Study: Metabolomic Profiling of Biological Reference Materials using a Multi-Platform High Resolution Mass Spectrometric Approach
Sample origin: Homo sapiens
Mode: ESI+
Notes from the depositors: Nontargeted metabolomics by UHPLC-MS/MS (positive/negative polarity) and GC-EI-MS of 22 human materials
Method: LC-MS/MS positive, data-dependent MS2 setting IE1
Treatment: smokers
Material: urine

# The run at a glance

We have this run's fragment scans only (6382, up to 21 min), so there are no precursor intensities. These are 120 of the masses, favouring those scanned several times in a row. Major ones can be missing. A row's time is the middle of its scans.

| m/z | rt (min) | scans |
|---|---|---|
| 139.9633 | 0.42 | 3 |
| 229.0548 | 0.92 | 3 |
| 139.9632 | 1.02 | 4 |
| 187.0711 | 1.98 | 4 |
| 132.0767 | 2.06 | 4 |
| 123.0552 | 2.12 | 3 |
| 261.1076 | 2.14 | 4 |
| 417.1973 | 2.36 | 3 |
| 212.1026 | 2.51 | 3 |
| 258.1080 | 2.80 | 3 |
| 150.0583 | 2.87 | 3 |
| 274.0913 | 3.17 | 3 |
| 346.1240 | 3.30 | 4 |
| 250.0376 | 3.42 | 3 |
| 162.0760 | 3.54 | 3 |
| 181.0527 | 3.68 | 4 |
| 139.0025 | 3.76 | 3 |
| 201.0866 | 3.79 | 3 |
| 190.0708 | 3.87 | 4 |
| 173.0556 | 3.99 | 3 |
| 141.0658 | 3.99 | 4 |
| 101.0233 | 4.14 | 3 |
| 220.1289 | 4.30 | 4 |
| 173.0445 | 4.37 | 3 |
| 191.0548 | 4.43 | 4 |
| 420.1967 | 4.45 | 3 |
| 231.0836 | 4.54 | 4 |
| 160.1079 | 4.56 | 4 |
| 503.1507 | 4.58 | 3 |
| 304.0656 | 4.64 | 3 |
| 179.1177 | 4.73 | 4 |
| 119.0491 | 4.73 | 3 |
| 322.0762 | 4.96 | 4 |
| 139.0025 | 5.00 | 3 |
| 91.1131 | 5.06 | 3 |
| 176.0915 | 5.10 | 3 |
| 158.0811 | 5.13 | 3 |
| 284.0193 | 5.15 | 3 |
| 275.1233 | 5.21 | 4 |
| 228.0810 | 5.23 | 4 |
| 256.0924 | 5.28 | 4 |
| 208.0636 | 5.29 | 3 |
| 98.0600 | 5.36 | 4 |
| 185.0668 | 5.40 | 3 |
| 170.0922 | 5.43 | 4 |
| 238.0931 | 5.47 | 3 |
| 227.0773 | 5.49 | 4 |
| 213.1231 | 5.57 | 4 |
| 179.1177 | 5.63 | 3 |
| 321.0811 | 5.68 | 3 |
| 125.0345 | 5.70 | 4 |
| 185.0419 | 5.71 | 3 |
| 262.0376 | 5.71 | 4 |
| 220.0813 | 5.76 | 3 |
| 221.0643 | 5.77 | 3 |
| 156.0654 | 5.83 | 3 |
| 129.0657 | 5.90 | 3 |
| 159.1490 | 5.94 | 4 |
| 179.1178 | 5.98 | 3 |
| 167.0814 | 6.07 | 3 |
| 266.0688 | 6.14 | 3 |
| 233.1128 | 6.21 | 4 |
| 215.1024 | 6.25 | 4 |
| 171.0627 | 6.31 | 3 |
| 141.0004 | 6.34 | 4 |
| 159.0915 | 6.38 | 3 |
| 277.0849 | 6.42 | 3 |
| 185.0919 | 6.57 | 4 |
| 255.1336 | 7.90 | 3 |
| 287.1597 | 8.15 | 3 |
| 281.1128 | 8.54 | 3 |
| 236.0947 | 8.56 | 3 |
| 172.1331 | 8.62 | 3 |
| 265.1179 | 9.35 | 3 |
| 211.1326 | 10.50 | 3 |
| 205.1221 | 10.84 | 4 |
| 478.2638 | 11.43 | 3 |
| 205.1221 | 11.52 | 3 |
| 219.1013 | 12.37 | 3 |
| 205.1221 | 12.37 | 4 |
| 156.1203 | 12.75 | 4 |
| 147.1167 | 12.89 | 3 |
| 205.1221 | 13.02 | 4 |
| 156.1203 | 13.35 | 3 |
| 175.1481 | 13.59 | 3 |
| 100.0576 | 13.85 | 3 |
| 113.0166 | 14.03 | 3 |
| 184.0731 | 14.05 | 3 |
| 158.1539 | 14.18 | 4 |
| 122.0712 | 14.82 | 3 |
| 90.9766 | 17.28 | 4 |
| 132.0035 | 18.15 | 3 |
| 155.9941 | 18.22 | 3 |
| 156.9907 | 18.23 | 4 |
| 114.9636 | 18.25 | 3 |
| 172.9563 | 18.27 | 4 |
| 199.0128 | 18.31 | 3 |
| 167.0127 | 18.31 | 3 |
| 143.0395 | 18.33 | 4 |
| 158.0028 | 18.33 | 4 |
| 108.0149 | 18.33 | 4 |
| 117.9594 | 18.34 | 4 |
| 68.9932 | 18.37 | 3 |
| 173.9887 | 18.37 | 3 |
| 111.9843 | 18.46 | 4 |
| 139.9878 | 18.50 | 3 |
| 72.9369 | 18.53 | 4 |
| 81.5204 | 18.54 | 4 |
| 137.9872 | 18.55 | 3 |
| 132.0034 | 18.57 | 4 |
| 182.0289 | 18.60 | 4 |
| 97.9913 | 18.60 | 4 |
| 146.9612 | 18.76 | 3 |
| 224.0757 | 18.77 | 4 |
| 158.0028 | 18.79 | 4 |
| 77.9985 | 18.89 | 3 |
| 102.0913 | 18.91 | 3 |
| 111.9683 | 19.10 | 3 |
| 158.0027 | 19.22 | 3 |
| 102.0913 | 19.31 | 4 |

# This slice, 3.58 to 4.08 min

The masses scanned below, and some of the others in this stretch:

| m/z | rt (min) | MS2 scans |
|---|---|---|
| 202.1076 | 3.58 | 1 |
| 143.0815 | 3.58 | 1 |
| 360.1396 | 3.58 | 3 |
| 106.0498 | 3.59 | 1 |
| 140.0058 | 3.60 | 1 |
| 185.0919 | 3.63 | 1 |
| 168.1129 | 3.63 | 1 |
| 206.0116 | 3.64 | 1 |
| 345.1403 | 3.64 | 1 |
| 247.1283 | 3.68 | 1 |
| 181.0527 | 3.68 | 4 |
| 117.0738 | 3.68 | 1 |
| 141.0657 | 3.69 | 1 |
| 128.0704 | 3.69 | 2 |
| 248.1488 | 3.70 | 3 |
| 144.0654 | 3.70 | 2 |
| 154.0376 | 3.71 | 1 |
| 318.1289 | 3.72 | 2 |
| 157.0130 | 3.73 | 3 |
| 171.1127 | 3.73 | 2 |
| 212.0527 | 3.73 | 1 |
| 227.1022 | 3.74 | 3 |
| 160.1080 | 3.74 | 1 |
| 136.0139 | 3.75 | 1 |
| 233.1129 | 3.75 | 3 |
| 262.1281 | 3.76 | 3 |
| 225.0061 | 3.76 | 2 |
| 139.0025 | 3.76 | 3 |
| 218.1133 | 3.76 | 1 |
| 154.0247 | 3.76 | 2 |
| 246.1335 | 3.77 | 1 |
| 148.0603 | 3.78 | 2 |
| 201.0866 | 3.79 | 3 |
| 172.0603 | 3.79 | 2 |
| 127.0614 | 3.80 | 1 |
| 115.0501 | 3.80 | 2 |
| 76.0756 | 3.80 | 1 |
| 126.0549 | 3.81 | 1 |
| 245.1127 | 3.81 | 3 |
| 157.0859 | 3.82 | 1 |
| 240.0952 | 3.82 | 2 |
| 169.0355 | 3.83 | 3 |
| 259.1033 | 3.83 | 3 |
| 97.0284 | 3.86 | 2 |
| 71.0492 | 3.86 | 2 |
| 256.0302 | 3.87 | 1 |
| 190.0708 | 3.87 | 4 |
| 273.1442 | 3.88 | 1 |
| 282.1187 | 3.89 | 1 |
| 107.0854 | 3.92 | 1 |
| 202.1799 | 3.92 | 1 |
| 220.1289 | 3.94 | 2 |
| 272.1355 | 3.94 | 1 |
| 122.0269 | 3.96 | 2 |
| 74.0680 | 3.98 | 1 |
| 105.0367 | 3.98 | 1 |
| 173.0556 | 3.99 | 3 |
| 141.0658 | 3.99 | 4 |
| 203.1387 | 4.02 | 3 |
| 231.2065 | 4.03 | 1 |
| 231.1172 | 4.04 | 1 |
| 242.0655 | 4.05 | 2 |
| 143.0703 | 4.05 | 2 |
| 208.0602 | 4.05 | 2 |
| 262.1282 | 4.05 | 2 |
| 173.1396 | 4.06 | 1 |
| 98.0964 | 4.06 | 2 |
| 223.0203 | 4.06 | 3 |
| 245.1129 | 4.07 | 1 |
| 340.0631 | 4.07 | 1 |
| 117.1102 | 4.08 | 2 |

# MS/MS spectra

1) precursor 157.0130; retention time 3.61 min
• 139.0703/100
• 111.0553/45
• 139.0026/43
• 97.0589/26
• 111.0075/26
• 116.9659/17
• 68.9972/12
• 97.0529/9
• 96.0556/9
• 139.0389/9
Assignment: Likely formula C6H4O5 ([M+H]+, ion C6H5O5+).

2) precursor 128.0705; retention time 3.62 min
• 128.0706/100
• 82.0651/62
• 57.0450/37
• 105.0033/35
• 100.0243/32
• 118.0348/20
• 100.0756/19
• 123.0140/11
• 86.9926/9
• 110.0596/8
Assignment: Tentative composition C6H10NO2+.

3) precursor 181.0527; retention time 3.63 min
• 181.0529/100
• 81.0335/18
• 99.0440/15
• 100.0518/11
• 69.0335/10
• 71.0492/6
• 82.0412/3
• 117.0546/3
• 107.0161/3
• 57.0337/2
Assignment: The ion is C6H13O4S+.
Candidates for C6H14O5S [M+H-H2O]+, with the chance of each:
  C[S+]([O-])CC(O)C(O)C(O)CO (in silico) (0.17)
  none of these (0.83)
Fragment ions:
  181.0529 precursor
  117.0546 C5H9O3+ loss of CH4OS
  107.0161 C3H7O2S+ loss of C3H6O2
  99.0440 C5H7O2+
  81.0335 C5H5O+
  71.0492 C4H7O+ loss of C2H6O3S
  69.0335 C4H5O+
  57.0337 C3H5O+ loss of C3H8O3S

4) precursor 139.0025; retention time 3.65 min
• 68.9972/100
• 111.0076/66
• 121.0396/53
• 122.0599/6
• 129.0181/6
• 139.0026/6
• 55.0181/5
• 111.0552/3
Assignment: Appears at about the same time as scan 1, and together they fit one molecule, C6H4O5, as [M+H]+ there and [M+H-H2O]+ here. That would make the ion C6H3O4+.
Fragment ions:
  139.0026 precursor
  111.0076 C5H3O3+ loss of CO
  68.9972 C3HO2+ loss of C3H2O2
  55.0181 C3H3O+ loss of C3O3

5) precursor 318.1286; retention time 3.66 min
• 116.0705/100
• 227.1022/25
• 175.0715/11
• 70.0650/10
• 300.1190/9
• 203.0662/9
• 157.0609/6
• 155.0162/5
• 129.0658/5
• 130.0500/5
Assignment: Likely formula C12H19N3O7 ([M+H]+, ion C12H20N3O7+).
Fragment ions:
  300.1190 C12H18N3O6+ loss of H2O
  227.1022 C10H15N2O4+ loss of C2H5NO3
  203.0662 C7H11N2O5+ loss of C5H9NO2
  175.0715 C6H11N2O4+ loss of C6H9NO3
  157.0609 C6H9N2O3+ loss of C6H11NO4
  130.0500 C5H8NO3+ loss of C7H12N2O4
  129.0658 C5H9N2O2+ loss of C7H11NO5
  116.0705 C5H10NO2+
  70.0650 C4H8N+

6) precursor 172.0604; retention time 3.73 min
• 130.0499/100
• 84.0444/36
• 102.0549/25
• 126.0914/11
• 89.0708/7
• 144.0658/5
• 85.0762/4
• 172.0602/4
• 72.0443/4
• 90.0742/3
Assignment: The ion is C7H10NO4+. Class: Carboxylic acids and derivatives.
Fragment ions:
  172.0602 precursor
  144.0658 C6H10NO3+ loss of CO
  130.0499 C5H8NO3+ loss of C2H2O
  102.0549 C4H8NO2+ loss of C3H2O2
  84.0444 C4H6NO+ loss of C3H4O3

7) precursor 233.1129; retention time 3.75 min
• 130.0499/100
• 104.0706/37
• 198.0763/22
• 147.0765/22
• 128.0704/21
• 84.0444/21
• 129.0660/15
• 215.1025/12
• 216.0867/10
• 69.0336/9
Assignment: Likely formula C9H16N2O5 ([M+H]+, ion C9H17N2O5+). Class: Carboxylic acids and derivatives.
Candidates for C9H16N2O5 [M+H]+, with the chance of each:
  3-hydroxybutyroyl glutamine, CC(O)CC(=O)NC(CCC(N)=O)C(=O)O (in silico) (0.11)
  none of these (0.89)
Fragment ions:
  216.0867 C9H14NO5+ loss of NH3
  215.1025 C9H15N2O4+ loss of H2O
  198.0763 C9H12NO4+ loss of H2O + NH3
  147.0765 C5H11N2O3+ loss of C4H6O2
  130.0499 C5H8NO3+ loss of C4H9NO2
  129.0660 C5H9N2O2+ loss of C4H8O3
  128.0704 C6H10NO2+ loss of C3H7NO3
  104.0706 C4H10NO2+ loss of C5H7NO3
  84.0444 C4H6NO+ loss of C5H11NO4
  69.0336 C4H5O+ loss of C5H12N2O4

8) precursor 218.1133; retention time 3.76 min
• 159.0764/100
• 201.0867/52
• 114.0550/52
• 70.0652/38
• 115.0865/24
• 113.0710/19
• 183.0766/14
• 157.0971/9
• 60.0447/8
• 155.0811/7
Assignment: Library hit: Acetylcitrulline; C8H15N3O4; [M+H]+; CC(=O)NC(CCCNC(N)=O)C(=O)O. Class: Organic acids and derivatives / Carboxylic acids and derivatives.
Fragment ions:
  201.0867 C8H13N2O4+ loss of NH3
  183.0766 C8H11N2O3+ loss of H2O + NH3
  159.0764 C6H11N2O3+ (*C(CCCNC(N)=O)C(=O)O)
  157.0971 C7H13N2O2+ loss of CH3NO2
  155.0811 C7H11N2O2+ loss of CH5NO2
  115.0865 C5H11N2O+ loss of C3H5NO3
  114.0550 C5H8NO2+ loss of C3H8N2O2
  113.0710 C5H9N2O+ loss of C3H7NO3
  70.0652 C4H8N+ loss of C4H8N2O4
  60.0447 C2H6NO+ loss of C6H10N2O3

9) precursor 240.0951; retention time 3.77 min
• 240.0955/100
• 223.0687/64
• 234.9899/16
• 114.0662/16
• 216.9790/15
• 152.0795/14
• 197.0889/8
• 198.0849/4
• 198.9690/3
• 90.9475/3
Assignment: Comes out with scan 8, and together they fit one molecule, C8H15N3O4, as [M+H]+ there and [M+Na]+ here. Likely Acetylcitrulline, CC(=O)NC(CCCNC(N)=O)C(=O)O (C8H15N3O4, [M+Na]+). Class: Carboxylic acids and derivatives. Another ion of the same compound would help confirm this.
Fragment ions:
  240.0955 precursor
  223.0687 C8H12N2NaO4+ loss of NH3
  198.0849 C6H13N3NaO3+ loss of C2H2O
  197.0889 C7H14N2NaO3+ loss of HNCO
  152.0795 C5H11N3NaO+ loss of C3H4O3
  114.0662 C4H8N3O+ loss of C4H7NaO3

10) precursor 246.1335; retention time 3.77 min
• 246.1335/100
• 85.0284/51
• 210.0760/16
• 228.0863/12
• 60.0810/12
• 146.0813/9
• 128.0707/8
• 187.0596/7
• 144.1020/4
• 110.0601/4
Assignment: Level 3: CAR 4:1;O | C11H19NO5 | [M+H]+.
Fragment ions:
  246.1335 precursor
  187.0596 C8H11O5+ loss of C3H9N
  146.0813 C6H12NO3+ loss of C5H8O2
  144.1020 C7H14NO2+ loss of C4H6O3
  128.0707 C6H10NO2+ loss of C5H10O3
  110.0601 C6H8NO+ loss of C5H12O4
  85.0284 C4H5O2+ loss of C7H15NO3
  60.0810 C3H10N+ loss of C8H10O5

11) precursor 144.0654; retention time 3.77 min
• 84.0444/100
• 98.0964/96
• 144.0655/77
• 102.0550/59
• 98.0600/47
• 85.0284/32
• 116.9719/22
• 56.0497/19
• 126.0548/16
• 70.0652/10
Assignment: The ion is C6H10NO3+.
Fragment ions:
  144.0655 precursor
  126.0548 C6H8NO2+ loss of H2O
  102.0550 C4H8NO2+ loss of C2H2O
  98.0600 C5H8NO+ loss of CH2O2
  85.0284 C4H5O2+ loss of C2H5NO
  84.0444 C4H6NO+ loss of C2H4O2
  70.0652 C4H8N+ loss of C2H2O3
  56.0497 C3H6N+ loss of C3H4O3

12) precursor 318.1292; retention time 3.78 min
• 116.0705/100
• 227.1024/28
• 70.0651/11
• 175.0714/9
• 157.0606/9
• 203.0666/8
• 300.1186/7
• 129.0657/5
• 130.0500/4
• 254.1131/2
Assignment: Likely formula C12H19N3O7 ([M+H]+, ion C12H20N3O7+).
Fragment ions:
  300.1186 C12H18N3O6+ loss of H2O
  227.1024 C10H15N2O4+ loss of C2H5NO3
  203.0666 C7H11N2O5+ loss of C5H9NO2
  175.0714 C6H11N2O4+ loss of C6H9NO3
  157.0606 C6H9N2O3+ loss of C6H11NO4
  129.0657 C5H9N2O2+ loss of C7H11NO5
  116.0705 C5H10NO2+
  70.0651 C4H8N+

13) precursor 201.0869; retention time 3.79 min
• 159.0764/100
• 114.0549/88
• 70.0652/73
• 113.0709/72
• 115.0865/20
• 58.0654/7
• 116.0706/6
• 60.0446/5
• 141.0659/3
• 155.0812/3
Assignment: Comes out with scan 8, and the two masses fit one molecule, C8H15N3O4, as [M+H]+ there and [M+H-NH3]+ here. That would make the ion C8H13N2O4+.
Fragment ions:
  159.0764 C6H11N2O3+ loss of C2H2O
  116.0706 C5H10NO2+ loss of C3H3NO2
  115.0865 C5H11N2O+ loss of C3H2O3
  114.0549 C5H8NO2+ loss of C3H5NO2
  113.0709 C5H9N2O+ loss of C3H4O3
  70.0652 C4H8N+ loss of C4H5NO4
  60.0446 C2H6NO+ loss of C6H7NO3
  58.0654 C3H8N+ loss of C5H5NO4

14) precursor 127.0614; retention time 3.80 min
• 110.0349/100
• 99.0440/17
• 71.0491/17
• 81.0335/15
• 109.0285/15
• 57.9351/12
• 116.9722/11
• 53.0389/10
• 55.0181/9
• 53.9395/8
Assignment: Likely formula C4H6N4O ([M+H]+, ion C4H7N4O+).
Candidates for C4H6N4O [M+H]+, with the chance of each:
  5-Aminoimidazole-4-carboxamide, NC(=O)c1nc[nH]c1N (0.18)
  none of these (0.82)
Fragment ions:
  110.0349 C4H4N3O+ loss of NH3

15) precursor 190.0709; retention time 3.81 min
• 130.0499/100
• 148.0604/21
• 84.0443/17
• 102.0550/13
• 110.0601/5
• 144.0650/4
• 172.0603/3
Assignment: Level 2: N-acetyl-dl-glutamic acid | C7H11NO5 | [M+H]+ | CC(O)=NC(CCC(=O)O)C(=O)O. Belongs to Organic acids and derivatives / Carboxylic acids and derivatives.
Fragment ions:
  172.0603 C7H10NO4+ loss of H2O
  148.0604 C5H10NO4+ loss of C2H2O
  144.0650 C6H10NO3+ loss of CH2O2
  130.0499 C5H8NO3+ (*CC(N=C(C)O)C(=O)O)
  102.0550 C4H8NO2+ loss of C3H4O3
  84.0443 C4H6NO+ loss of C3H6O4

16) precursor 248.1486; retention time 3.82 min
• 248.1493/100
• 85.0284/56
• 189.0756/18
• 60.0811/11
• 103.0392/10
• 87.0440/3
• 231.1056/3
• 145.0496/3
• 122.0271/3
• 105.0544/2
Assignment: Level 3: CAR 4:0;O | C11H21NO5 | [M+H]+.
Fragment ions:
  248.1493 precursor
  189.0756 C8H13O5+ loss of C3H9N
  145.0496 C6H9O4+ loss of C5H13NO
  103.0392 C4H7O3+ loss of C7H15NO2
  87.0440 C4H7O2+ loss of C7H15NO3
  85.0284 C4H5O2+ loss of C7H17NO3
  60.0811 C3H10N+ loss of C8H12O5

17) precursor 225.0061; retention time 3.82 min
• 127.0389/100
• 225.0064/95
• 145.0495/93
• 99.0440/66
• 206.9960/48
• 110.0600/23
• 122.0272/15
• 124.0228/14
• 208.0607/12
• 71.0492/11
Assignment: Likely formula C6H8O7S ([M+H]+, ion C6H9O7S+).
Fragment ions:
  225.0064 precursor
  206.9960 C6H7O6S+ loss of H2O
  145.0495 C6H9O4+ loss of SO3
  127.0389 C6H7O3+ loss of H2O4S
  99.0440 C5H7O2+ loss of CH2O5S
  71.0492 C4H7O+ loss of C2H2O6S

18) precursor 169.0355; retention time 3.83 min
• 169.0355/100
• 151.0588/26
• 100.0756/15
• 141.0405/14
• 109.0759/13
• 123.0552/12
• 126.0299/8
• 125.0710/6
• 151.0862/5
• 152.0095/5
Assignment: The ion is C5H5N4O3+.

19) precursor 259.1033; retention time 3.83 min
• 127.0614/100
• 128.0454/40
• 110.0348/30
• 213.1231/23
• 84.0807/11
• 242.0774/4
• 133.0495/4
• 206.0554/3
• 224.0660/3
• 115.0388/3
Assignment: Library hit: Acadesine; C9H14N4O5; [M+H]+; n1(C2OC(CO)C(O)C2O)cnc(C(=N)O)c1N. Belongs to Nucleosides, nucleotides, and analogues > Imidazole ribonucleosides and ribonucleotides.
Fragment ions:
  242.0774 C9H12N3O5+ loss of NH3
  224.0660 C9H10N3O4+ loss of H2O + NH3
  206.0554 C9H8N3O3+ loss of 2 H2O + NH3
  133.0495 C5H9O4+ (*C1OC(CO)C(O)C1O)
  128.0454 C4H6N3O2+ loss of C5H9NO3
  127.0614 C4H7N4O+ (*n1cnc(C(=N)O)c1N)
  115.0388 C5H7O3+ loss of C4H8N4O2
  110.0348 C4H4N3O+ loss of C5H11NO4

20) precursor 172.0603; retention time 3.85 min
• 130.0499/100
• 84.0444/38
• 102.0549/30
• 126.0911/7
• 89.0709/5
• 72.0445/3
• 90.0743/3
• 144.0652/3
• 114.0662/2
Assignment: Elutes with scan 15, and together they fit one molecule, C7H11NO5, as [M+H]+ there and [M+H-H2O]+ here. That would make the ion C7H10NO4+.
Fragment ions:
  130.0499 C5H8NO3+ loss of C2H2O
  102.0549 C4H8NO2+ loss of C3H2O2
  84.0444 C4H6NO+ loss of C3H4O3

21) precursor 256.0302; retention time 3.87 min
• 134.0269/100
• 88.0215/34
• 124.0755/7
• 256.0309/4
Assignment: Tentative composition C7H14NO5S2+. This scan alone may not settle the call.
Fragment ions:
  256.0309 precursor
  134.0269 C4H8NO2S+ loss of C3H6O3S
  124.0755 C7H10NO+
  88.0215 C3H6NS+ loss of C4H8O5S

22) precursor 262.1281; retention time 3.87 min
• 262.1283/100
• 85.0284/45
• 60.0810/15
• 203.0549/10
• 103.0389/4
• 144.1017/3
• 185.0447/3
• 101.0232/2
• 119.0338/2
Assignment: CAR 4:1;O2, C11H19NO6, [M+H]+ (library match). (acylcarnitine).
Fragment ions:
  262.1283 precursor
  203.0549 C8H11O6+ loss of C3H9N
  185.0447 C8H9O5+
  144.1017 C7H14NO2+ loss of C4H6O4
  103.0389 C4H7O3+ loss of C7H13NO3
  101.0232 C4H5O3+ loss of C7H15NO3
  85.0284 C4H5O2+ loss of C7H15NO4
  60.0810 C3H10N+

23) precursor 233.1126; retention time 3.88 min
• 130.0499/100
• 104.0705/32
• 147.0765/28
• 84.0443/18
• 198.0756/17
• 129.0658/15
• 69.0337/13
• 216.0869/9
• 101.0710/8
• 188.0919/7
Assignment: Likely formula C9H16N2O5 ([M+H]+, ion C9H17N2O5+). Class: Carboxylic acids and derivatives.
Candidates for C9H16N2O5 [M+H]+, with the chance of each:
  3-hydroxybutyroyl glutamine, CC(O)CC(=O)NC(CCC(N)=O)C(=O)O (in silico) (0.11)
  none of these (0.89)
Fragment ions:
  216.0869 C9H14NO5+ loss of NH3
  198.0756 C9H12NO4+ loss of H2O + NH3
  188.0919 C8H14NO4+ loss of CH3NO
  147.0765 C5H11N2O3+ loss of C4H6O2
  130.0499 C5H8NO3+ loss of C4H9NO2
  129.0658 C5H9N2O2+ loss of C4H8O3
  104.0705 C4H10NO2+ loss of C5H7NO3
  101.0710 C4H9N2O+ loss of C5H8O4
  84.0443 C4H6NO+ loss of C5H11NO4
  69.0337 C4H5O+ loss of C5H12N2O4

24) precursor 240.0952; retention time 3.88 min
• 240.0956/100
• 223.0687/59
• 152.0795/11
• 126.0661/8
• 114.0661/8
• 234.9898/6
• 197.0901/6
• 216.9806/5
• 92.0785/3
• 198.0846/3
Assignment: Elutes with scan 8, and together they fit one molecule, C8H15N3O4, as [M+H]+ there and [M+Na]+ here. [M+Na]+ of C8H15N3O4: Acetylcitrulline, CC(=O)NC(CCCNC(N)=O)C(=O)O. Class: Carboxylic acids and derivatives.
Candidates for C8H15N3O4 [M+Na]+, with the chance of each:
  Acetylcitrulline, CC(=O)NC(CCCNC(N)=O)C(=O)O (0.95)
  none of these (0.05)
Fragment ions:
  240.0956 precursor
  223.0687 C8H12N2NaO4+ loss of NH3
  198.0846 C6H13N3NaO3+ loss of C2H2O
  197.0901 C7H14N2NaO3+ loss of HNCO
  152.0795 C5H11N3NaO+ loss of C3H4O3
  126.0661 C5H8N3O+ loss of C3H7NaO3
  114.0661 C4H8N3O+ loss of C4H7NaO3

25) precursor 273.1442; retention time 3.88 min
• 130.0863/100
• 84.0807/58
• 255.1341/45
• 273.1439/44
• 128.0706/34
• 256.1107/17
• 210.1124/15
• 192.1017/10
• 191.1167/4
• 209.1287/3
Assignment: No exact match. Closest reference: Furosine, NC(CCCCNCC(=O)c1ccco1)C(=O)O ([M+H]+ 255.1339), shifted by +18.0106 (+H2O). That gives C12H21N2O5+. Likely change: water added: a hydrated form, or a less dehydrated ion of the same compound.
Fragment ions:
  273.1439 precursor
  255.1341 C12H19N2O4+ loss of H2O
  210.1124 C11H16NO3+ loss of CH5NO2
  209.1287 C11H17N2O2+ loss of CH2O2 + H2O
  192.1017 C11H14NO2+
  130.0863 C6H12NO2+ loss of C6H9NO3
  128.0706 C6H10NO2+ loss of C6H11NO3
  84.0807 C5H10N+ loss of C7H11NO5

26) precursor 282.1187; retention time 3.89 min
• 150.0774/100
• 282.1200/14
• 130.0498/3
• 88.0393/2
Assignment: Tentative composition C11H16N5O4+.
Fragment ions:
  282.1200 precursor
  150.0774 C6H8N5+ loss of C5H8O4

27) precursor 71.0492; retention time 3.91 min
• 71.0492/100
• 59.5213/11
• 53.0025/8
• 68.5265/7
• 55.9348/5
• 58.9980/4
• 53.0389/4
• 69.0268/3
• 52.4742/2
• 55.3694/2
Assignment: Tentative composition C4H7O+. This scan alone may not settle the call.

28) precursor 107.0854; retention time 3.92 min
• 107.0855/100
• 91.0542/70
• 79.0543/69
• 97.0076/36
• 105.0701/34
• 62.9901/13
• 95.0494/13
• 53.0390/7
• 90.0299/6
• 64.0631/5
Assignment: The ion is C8H11+.
Candidates for C8H12O [M+H-H2O]+, with the chance of each:
  2,5-dimethylcyclohexa-2,4-dien-1-ol, CC1=CC=C(C)C(O)C1 (0.07)
  1,5-dimethylcyclohexa-2,4-dien-1-ol, CC1=CC=CC(C)(O)C1 (0.06)
  1,4-dimethylcyclohexa-2,4-dien-1-ol, CC1=CCC(C)(O)C=C1 (0.05)
  none of these (0.82)
Fragment ions:
  107.0855 precursor
  91.0542 C7H7+ loss of CH4
  79.0543 C6H7+ loss of C2H4
  53.0390 C4H5+ loss of C4H6

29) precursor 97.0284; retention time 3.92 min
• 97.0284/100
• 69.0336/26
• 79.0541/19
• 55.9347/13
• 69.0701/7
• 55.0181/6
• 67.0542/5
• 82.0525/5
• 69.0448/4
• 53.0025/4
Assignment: The ion is C5H5O2+.

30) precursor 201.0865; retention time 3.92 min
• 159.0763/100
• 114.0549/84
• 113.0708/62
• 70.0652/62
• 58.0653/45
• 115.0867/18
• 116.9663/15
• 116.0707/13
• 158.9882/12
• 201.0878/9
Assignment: Appears at about the same time as scan 8, and together they fit one molecule, C8H15N3O4, as [M+H]+ there and [M+H-NH3]+ here. That would make the ion C8H13N2O4+.
Fragment ions:
  201.0878 precursor
  159.0763 C6H11N2O3+ loss of C2H2O
  116.0707 C5H10NO2+ loss of C3H3NO2
  115.0867 C5H11N2O+ loss of C3H2O3
  114.0549 C5H8NO2+ loss of C3H5NO2
  113.0708 C5H9N2O+ loss of C3H4O3
  70.0652 C4H8N+ loss of C4H5NO4
  58.0653 C3H8N+ loss of C5H5NO4

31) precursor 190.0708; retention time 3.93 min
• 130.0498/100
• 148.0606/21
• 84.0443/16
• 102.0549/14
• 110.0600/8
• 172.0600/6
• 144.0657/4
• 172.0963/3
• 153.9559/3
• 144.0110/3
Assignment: [M+H]+, C7H11NO5, CC(O)=NC(CCC(=O)O)C(=O)O, N-acetyl-dl-glutamic acid [level 2]. Compound class: Organic acids and derivatives > Carboxylic acids and derivatives.
Fragment ions:
  172.0600 C7H10NO4+ loss of H2O
  148.0606 C5H10NO4+ loss of C2H2O
  144.0657 C6H10NO3+ loss of CH2O2
  130.0498 C5H8NO3+ (*CC(N=C(C)O)C(=O)O)
  102.0549 C4H8NO2+ loss of C3H4O3
  84.0443 C4H6NO+ loss of C3H6O4

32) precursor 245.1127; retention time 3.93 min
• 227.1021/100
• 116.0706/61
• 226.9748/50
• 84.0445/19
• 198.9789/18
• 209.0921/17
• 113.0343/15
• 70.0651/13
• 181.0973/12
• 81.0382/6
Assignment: Tentatively Glu-Pro, NC(CCC(=O)O)C(=O)N1CCCC1C(=O)O or a related isomer (C10H16N2O5, [M+H]+). Class: Carboxylic acids and derivatives.
Fragment ions:
  227.1021 C10H15N2O4+ loss of H2O
  209.0921 C10H13N2O3+ loss of 2 H2O
  181.0973 C9H13N2O2+ loss of CH2O2 + H2O
  116.0706 C5H10NO2+ loss of C5H7NO3
  113.0343 C4H5N2O2+ loss of C6H12O3
  84.0445 C4H6NO+ loss of C6H11NO4
  70.0651 C4H8N+ loss of C6H9NO5

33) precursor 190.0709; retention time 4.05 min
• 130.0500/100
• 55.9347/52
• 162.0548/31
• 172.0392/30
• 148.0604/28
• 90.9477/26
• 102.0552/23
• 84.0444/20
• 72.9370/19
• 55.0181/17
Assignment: Tentatively N-acetyl-dl-glutamic acid, CC(=O)NC(CCC(=O)O)C(=O)O or a related isomer (C7H11NO5, [M+H]+).

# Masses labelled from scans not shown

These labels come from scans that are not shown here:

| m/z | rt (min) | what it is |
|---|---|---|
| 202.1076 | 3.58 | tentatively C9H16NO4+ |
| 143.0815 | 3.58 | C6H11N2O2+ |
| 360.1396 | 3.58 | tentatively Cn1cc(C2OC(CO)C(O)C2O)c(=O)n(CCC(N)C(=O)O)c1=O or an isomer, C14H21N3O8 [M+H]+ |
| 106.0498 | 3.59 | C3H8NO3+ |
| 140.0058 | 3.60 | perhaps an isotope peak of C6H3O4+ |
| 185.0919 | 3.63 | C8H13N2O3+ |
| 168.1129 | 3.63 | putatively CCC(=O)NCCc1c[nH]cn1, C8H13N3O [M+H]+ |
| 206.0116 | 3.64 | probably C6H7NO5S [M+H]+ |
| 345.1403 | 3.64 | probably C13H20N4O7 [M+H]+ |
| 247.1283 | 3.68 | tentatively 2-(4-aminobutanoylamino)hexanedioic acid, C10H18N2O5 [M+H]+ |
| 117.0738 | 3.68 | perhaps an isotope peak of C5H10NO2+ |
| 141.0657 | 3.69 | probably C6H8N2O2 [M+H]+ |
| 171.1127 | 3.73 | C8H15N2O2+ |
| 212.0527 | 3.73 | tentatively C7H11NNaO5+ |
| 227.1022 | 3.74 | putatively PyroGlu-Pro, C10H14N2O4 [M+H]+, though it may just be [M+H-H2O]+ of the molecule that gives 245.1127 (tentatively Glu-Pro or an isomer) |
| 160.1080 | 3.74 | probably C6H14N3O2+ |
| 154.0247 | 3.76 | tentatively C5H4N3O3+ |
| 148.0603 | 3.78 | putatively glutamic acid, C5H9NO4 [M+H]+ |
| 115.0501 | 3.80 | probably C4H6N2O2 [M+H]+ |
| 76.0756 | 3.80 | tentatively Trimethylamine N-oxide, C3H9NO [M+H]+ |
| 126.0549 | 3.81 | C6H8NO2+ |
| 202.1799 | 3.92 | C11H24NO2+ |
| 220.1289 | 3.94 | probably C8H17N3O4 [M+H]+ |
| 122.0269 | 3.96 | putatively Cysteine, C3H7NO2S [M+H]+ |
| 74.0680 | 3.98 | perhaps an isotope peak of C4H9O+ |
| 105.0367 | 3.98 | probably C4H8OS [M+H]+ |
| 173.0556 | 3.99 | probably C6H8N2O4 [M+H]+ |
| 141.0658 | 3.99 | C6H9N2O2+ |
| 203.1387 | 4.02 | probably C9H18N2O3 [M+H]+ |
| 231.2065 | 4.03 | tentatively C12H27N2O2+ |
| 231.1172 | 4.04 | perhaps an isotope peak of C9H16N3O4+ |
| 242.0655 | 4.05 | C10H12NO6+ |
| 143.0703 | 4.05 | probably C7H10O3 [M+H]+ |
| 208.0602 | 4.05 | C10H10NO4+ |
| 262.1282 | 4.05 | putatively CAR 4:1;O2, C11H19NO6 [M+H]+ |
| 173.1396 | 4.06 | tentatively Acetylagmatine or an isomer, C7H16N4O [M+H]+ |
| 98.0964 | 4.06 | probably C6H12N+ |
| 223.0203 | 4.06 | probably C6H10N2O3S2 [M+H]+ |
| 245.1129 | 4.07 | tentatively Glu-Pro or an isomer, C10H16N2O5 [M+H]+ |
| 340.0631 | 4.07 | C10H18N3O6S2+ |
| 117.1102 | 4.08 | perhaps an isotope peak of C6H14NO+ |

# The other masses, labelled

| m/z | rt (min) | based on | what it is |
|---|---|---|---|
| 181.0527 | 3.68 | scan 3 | C6H13O4S+ |
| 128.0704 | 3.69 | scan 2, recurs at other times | tentatively C6H10NO2+ (perhaps background, or a peak's tail) |
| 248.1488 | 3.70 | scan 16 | CAR 4:0;O, C11H21NO5 [M+H]+ |
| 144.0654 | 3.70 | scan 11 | C6H10NO3+ |
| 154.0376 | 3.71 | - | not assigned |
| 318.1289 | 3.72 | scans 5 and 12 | probably C12H19N3O7 [M+H]+ |
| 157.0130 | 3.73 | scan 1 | probably C6H4O5 [M+H]+ |
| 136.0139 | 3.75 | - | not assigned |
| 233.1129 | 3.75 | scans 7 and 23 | probably C9H16N2O5 [M+H]+ |
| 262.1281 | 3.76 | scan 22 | putatively CAR 4:1;O2, C11H19NO6 [M+H]+ |
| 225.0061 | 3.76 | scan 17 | probably C6H8O7S [M+H]+ |
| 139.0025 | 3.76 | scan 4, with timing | probably [M+H-H2O]+ of the molecule that gives 157.0130 (C6H4O5) |
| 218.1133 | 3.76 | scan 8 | putatively Acetylcitrulline, C8H15N3O4 [M+H]+ |
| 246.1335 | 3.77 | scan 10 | CAR 4:1;O, C11H19NO5 [M+H]+ |
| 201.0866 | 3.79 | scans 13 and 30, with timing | probably [M+H-NH3]+ of the molecule that gives 218.1133 (putatively Acetylcitrulline) |
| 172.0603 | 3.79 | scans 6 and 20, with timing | probably [M+H-H2O]+ of the molecule that gives 190.0708 (putatively N-acetyl-dl-glutamic acid) |
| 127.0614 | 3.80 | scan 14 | probably C4H6N4O [M+H]+ |
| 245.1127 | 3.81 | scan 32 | tentatively Glu-Pro or an isomer, C10H16N2O5 [M+H]+ |
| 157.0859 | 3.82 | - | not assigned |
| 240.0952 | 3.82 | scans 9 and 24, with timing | probably [M+Na]+ of the molecule that gives 218.1133 (putatively Acetylcitrulline) |
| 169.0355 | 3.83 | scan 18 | probably C5H5N4O3+ |
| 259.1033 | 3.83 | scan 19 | putatively Acadesine, C9H14N4O5 [M+H]+ |
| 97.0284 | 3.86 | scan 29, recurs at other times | probably C5H5O2+ (perhaps background, or a peak's tail) |
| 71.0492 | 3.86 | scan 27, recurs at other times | tentatively C4H7O+ (perhaps background, or a peak's tail) |
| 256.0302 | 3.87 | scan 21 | tentatively C7H14NO5S2+ |
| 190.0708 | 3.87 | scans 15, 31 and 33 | putatively N-acetyl-dl-glutamic acid, C7H11NO5 [M+H]+ |
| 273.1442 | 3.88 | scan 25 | C12H21N2O5+ |
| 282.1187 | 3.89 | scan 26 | tentatively C11H16N5O4+ |
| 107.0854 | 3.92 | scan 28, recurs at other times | C8H11+ (perhaps background, or a peak's tail) |
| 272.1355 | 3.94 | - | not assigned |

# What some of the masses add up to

- At 3.73 min, 2 masses probably come from one molecule, C6H4O5: 157.0130 [M+H]+ and 139.0025 [M+H-H2O]+.
- At 3.76 min, 3 masses probably come from one molecule, putatively Acetylcitrulline (C8H15N3O4): 218.1133 [M+H]+, 240.0952 [M+Na]+ and 201.0866 [M+H-NH3]+.
- At 3.87 min, 2 masses probably come from one molecule, putatively N-acetyl-dl-glutamic acid (C7H11NO5): 190.0708 [M+H]+ and 172.0603 [M+H-H2O]+.